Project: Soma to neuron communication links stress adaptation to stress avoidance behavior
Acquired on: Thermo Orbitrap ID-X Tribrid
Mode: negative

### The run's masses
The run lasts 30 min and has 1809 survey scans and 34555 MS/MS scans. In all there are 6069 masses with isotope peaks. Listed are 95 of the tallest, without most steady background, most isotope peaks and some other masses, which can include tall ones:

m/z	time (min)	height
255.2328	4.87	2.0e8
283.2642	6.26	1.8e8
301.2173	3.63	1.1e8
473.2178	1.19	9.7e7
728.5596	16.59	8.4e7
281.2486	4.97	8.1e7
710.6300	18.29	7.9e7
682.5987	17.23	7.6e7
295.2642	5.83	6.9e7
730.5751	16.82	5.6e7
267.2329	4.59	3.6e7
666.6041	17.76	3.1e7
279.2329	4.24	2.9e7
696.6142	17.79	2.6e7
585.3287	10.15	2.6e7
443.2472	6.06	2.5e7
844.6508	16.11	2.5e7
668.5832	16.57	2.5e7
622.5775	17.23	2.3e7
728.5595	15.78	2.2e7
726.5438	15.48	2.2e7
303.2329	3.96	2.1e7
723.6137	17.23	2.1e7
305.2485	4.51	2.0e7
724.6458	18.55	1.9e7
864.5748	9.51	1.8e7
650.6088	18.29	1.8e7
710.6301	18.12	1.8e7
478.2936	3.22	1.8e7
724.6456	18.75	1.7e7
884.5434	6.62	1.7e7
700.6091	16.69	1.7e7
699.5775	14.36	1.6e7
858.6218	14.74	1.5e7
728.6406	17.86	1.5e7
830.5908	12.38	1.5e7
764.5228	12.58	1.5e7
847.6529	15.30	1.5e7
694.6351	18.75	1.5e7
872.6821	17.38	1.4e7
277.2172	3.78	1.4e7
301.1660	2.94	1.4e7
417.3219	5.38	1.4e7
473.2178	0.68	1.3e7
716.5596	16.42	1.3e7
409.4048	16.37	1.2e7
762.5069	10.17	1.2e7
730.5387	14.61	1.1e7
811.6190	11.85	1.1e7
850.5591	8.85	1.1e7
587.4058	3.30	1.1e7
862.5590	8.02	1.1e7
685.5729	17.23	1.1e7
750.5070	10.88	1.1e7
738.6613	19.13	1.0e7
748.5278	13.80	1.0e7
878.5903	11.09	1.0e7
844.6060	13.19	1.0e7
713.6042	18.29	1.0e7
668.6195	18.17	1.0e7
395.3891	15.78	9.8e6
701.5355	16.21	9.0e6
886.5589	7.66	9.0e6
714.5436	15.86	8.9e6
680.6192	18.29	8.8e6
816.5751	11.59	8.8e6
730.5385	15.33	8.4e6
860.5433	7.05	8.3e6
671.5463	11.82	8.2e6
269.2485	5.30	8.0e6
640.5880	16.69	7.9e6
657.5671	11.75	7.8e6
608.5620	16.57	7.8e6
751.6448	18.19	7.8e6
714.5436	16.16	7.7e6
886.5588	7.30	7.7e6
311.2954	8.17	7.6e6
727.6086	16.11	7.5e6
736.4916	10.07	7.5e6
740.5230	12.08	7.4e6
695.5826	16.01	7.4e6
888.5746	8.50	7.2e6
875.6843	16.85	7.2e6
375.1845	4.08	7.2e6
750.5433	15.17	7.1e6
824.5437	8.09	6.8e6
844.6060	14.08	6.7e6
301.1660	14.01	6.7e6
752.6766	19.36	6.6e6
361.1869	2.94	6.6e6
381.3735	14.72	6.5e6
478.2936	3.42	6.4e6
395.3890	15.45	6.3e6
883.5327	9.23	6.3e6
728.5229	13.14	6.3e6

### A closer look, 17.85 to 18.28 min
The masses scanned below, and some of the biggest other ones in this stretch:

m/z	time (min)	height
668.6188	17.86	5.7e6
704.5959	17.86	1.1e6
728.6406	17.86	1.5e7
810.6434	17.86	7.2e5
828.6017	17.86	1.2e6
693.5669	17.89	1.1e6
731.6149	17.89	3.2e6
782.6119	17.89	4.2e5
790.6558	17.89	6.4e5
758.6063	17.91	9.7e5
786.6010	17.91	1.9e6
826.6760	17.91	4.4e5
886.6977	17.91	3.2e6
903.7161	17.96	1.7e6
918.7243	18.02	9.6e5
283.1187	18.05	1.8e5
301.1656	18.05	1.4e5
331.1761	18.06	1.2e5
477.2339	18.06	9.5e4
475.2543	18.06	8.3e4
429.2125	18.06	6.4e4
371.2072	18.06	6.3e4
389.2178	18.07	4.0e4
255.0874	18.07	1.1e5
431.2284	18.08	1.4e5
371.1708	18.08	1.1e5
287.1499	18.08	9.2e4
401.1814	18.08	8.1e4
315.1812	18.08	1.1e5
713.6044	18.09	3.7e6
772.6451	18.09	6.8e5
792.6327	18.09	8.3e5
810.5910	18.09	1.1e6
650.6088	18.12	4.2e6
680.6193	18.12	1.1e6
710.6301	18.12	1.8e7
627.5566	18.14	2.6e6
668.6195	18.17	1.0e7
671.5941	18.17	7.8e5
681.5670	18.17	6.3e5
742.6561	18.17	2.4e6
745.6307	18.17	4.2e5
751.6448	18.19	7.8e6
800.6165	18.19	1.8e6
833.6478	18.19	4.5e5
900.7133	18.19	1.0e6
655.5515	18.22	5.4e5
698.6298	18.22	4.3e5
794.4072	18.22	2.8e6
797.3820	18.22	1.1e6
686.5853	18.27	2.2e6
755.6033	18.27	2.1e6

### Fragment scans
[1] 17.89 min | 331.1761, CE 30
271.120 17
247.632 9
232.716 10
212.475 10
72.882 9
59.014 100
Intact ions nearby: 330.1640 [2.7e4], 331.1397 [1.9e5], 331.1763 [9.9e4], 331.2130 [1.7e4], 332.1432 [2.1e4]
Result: Tentative composition C16H27O7-. The spectrum may be mixed.
Peak assignments:
59.014 = C2H3O2-

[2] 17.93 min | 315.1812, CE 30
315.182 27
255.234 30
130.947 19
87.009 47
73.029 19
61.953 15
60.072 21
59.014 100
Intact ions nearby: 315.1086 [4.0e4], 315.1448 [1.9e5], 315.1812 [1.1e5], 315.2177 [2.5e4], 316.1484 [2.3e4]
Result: Tentative composition C16H27O6-. The spectrum may be mixed.
Peak assignments:
315.182 = C16H27O6- precursor
87.009 = C3H3O3-
73.029 = C3H5O2-
59.014 = C2H3O2-

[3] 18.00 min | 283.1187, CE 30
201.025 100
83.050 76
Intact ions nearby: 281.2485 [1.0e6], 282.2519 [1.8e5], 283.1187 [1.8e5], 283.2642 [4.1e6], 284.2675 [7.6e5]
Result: Tentative composition C14H19O6-. This scan alone may not settle the call. The spectrum may be mixed.

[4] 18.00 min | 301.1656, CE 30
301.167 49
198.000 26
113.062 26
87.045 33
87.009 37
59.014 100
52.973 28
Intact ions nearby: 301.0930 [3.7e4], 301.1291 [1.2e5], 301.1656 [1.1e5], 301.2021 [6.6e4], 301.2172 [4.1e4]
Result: The ion is C15H25O6-.
Peak assignments:
301.167 = C15H25O6- precursor
87.045 = C4H7O2-
87.009 = C3H3O3-
59.014 = C2H3O2-

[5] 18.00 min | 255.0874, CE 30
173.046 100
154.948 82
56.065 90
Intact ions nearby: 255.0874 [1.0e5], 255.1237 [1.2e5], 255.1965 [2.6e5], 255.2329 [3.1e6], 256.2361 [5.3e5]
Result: Tentative composition C12H15O6-. This scan alone may not settle the call. The spectrum may be mixed.

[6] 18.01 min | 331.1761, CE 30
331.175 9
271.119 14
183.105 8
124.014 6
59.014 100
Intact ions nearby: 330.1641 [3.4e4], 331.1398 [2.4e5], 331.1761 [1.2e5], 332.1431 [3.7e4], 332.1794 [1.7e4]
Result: The ion is C16H27O7-.
Peak assignments:
331.175 = C16H27O7- precursor
271.119 = C13H19O6- (C3H8O lost)
59.014 = C2H3O2-

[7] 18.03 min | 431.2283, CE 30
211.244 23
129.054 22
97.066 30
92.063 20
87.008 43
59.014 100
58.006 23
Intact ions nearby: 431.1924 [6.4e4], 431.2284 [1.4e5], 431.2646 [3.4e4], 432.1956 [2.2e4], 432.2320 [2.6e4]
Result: Tentative composition C21H35O9-.
Peak assignments:
211.244 = C15H31-
97.066 = C6H9O-
92.063 = C7H8-•
87.008 = C3H3O3-
59.014 = C2H3O2-

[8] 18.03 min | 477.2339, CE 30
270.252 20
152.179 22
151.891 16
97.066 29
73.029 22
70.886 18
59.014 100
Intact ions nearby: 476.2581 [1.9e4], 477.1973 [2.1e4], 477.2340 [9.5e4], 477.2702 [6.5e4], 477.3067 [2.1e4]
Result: The ion is C22H37O11-. This scan alone may not settle the call. The spectrum may be mixed.
Peak assignments:
97.066 = C6H9O-
73.029 = C3H5O2-
59.014 = C2H3O2-

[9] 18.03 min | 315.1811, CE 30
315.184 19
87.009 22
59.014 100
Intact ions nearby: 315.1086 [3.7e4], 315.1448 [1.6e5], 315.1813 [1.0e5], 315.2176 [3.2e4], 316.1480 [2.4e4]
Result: The ion is C16H27O6-.
Peak assignments:
315.184 = C16H27O6- precursor
87.009 = C3H3O3-
59.014 = C2H3O2-

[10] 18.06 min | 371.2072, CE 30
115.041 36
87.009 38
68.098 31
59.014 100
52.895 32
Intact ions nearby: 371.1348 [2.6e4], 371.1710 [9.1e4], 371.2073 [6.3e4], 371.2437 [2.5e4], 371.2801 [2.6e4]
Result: The ion is C19H31O7-.
Peak assignments:
115.041 = C5H7O3-
87.009 = C3H3O3-
59.014 = C2H3O2-

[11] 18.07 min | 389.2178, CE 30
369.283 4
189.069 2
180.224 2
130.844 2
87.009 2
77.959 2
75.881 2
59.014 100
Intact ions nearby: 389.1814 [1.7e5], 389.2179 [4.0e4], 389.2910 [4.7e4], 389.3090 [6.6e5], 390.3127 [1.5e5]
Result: The ion is C19H33O8-.
Peak assignments:
59.014 = C2H3O2-

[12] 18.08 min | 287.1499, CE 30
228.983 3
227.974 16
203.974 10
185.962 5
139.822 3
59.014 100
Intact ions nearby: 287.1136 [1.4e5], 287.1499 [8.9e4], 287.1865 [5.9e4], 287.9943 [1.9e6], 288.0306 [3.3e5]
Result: Tentative composition C14H23O6-. The spectrum may be mixed.
Peak assignments:
59.014 = C2H3O2-

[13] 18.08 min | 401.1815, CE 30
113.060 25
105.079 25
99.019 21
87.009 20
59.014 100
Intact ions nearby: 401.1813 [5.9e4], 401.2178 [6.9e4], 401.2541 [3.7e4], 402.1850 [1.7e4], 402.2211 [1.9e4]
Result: Tentative composition C19H29O9-. This scan alone may not settle the call. The spectrum may be mixed.
Peak assignments:
113.060 = C6H9O2-
87.009 = C3H3O3-
59.014 = C2H3O2-

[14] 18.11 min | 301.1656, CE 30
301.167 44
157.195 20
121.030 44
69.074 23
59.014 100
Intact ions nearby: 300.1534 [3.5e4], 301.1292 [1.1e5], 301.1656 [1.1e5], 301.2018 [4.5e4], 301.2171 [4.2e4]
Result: The ion is C15H25O6-.
Peak assignments:
301.167 = C15H25O6- precursor
121.030 = C7H5O2-
59.014 = C2H3O2-

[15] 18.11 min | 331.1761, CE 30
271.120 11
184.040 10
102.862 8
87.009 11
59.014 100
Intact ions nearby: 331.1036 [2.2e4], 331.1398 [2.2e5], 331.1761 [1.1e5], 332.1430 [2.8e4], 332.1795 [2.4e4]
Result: The ion is C16H27O7-.
Peak assignments:
87.009 = C3H3O3-
59.014 = C2H3O2-

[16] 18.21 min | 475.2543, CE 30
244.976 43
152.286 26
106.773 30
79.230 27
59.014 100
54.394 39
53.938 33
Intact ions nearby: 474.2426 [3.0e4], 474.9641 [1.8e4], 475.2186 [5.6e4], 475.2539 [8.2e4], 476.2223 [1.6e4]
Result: Tentative composition C23H39O10-. This ion alone may not settle the call. Some main peaks are unassigned, so the spectrum may be mixed.

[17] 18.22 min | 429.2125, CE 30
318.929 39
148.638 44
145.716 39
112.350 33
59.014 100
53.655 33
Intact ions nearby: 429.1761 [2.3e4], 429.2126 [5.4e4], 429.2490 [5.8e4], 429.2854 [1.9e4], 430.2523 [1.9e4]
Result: Tentative composition C21H33O9-. This scan alone may not settle the call. Some main peaks are unassigned, so the spectrum may be mixed. The spectrum may be mixed.

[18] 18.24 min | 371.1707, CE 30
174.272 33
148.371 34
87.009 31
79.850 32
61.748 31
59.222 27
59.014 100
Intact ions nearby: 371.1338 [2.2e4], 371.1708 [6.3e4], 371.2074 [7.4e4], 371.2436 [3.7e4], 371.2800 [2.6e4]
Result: The ion is C18H27O8-. Some main peaks are unassigned, so the spectrum may be mixed. The spectrum may be mixed.

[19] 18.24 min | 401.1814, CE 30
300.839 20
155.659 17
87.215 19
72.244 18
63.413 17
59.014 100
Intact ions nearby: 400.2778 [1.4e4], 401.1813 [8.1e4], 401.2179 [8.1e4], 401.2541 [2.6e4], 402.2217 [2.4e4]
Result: Tentative composition C19H29O9-. This scan alone may not settle the call. The spectrum may be mixed.
Peak assignments:
59.014 = C2H3O2-

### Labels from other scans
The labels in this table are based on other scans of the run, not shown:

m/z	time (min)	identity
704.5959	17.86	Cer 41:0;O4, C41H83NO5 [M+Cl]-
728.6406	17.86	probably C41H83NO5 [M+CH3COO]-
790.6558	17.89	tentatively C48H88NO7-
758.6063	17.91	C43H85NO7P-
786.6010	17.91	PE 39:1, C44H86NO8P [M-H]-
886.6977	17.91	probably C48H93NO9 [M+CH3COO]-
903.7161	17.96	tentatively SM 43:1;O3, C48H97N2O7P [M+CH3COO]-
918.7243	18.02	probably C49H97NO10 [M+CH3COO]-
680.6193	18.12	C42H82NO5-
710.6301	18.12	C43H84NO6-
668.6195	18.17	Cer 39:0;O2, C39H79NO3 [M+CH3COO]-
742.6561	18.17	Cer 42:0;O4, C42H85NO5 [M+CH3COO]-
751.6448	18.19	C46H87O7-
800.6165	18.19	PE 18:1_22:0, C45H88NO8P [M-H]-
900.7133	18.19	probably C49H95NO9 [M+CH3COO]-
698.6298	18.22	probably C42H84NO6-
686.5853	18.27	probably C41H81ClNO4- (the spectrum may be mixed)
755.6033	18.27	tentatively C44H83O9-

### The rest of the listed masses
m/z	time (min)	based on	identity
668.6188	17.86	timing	probably [M-H]- of the molecule that gives 704.5959 (Cer 41:0;O4)
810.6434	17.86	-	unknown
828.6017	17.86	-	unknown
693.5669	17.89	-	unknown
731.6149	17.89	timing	probably [M+NO3]- of the molecule that gives 704.5959 (Cer 41:0;O4)
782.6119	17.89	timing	probably [M+CF3COO]- of the molecule that gives 704.5959 (Cer 41:0;O4)
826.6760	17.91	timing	probably [M-H]- of the molecule that gives 886.6977 (C48H93NO9)
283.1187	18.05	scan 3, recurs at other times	tentatively C14H19O6- (the spectrum may be mixed) (perhaps background, or a peak's tail)
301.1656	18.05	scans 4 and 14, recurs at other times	C15H25O6- (perhaps background, or a peak's tail)
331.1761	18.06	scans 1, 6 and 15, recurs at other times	tentatively C16H27O7- (the spectrum may be mixed) (perhaps background, or a peak's tail)
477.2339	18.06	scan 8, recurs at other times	probably C22H37O11- (the spectrum may be mixed) (perhaps background, or a peak's tail)
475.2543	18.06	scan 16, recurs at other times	tentatively C23H39O10- (the spectrum may be mixed) (perhaps background, or a peak's tail)
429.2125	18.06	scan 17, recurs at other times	tentatively C21H33O9- (the spectrum may be mixed) (perhaps background, or a peak's tail)
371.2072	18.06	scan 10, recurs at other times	C19H31O7- (perhaps background, or a peak's tail)
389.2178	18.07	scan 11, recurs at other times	C19H33O8- (perhaps background, or a peak's tail)
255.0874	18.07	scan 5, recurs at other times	tentatively C12H15O6- (the spectrum may be mixed) (perhaps background, or a peak's tail)
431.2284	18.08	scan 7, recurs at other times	tentatively C21H35O9- (perhaps background, or a peak's tail)
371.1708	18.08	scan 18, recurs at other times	probably C18H27O8- (the spectrum may be mixed) (perhaps background, or a peak's tail)
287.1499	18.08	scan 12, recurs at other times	tentatively C14H23O6- (the spectrum may be mixed) (perhaps background, or a peak's tail)
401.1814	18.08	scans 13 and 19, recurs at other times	tentatively C19H29O9- (the spectrum may be mixed) (perhaps background, or a peak's tail)
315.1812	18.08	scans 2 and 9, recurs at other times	tentatively C16H27O6- (the spectrum may be mixed) (perhaps background, or a peak's tail)
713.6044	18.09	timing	probably [M+NO3]- of the molecule that gives 710.6301 (C41H81NO4)
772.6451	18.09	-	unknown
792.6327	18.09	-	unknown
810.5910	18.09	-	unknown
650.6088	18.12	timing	probably [M-H]- of the molecule that gives 710.6301 (C41H81NO4)
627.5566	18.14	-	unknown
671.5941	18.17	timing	probably [M+NO3]- of the molecule that gives 668.6195 (Cer 39:0;O2)
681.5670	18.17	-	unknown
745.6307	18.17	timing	probably [M+NO3]- of the molecule that gives 742.6561 (Cer 42:0;O4)
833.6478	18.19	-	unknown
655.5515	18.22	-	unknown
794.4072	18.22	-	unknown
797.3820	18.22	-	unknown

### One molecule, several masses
- At 17.86 min, 4 masses probably come from one molecule, Cer 41:0;O4 (C41H83NO5): 704.5959 [M+Cl]-, 668.6188 [M-H]-, 731.6149 [M+NO3]- and 782.6119 [M+CF3COO]-.
- At 17.91 min, 2 masses probably come from one molecule, C48H93NO9: 886.6977 [M+CH3COO]- and 826.6760 [M-H]-.
- At 18.12 min, 3 masses probably come from one molecule, C41H81NO4: 710.6301 [M+CH3COO]-, 650.6088 [M-H]- and 713.6044 [M+NO3]-.
- At 18.17 min, 2 masses probably come from one molecule, Cer 39:0;O2 (C39H79NO3): 668.6195 [M+CH3COO]- and 671.5941 [M+NO3]-.
- At 18.17 min, 2 masses probably come from one molecule, Cer 42:0;O4 (C42H85NO5): 742.6561 [M+CH3COO]- and 745.6307 [M+NO3]-.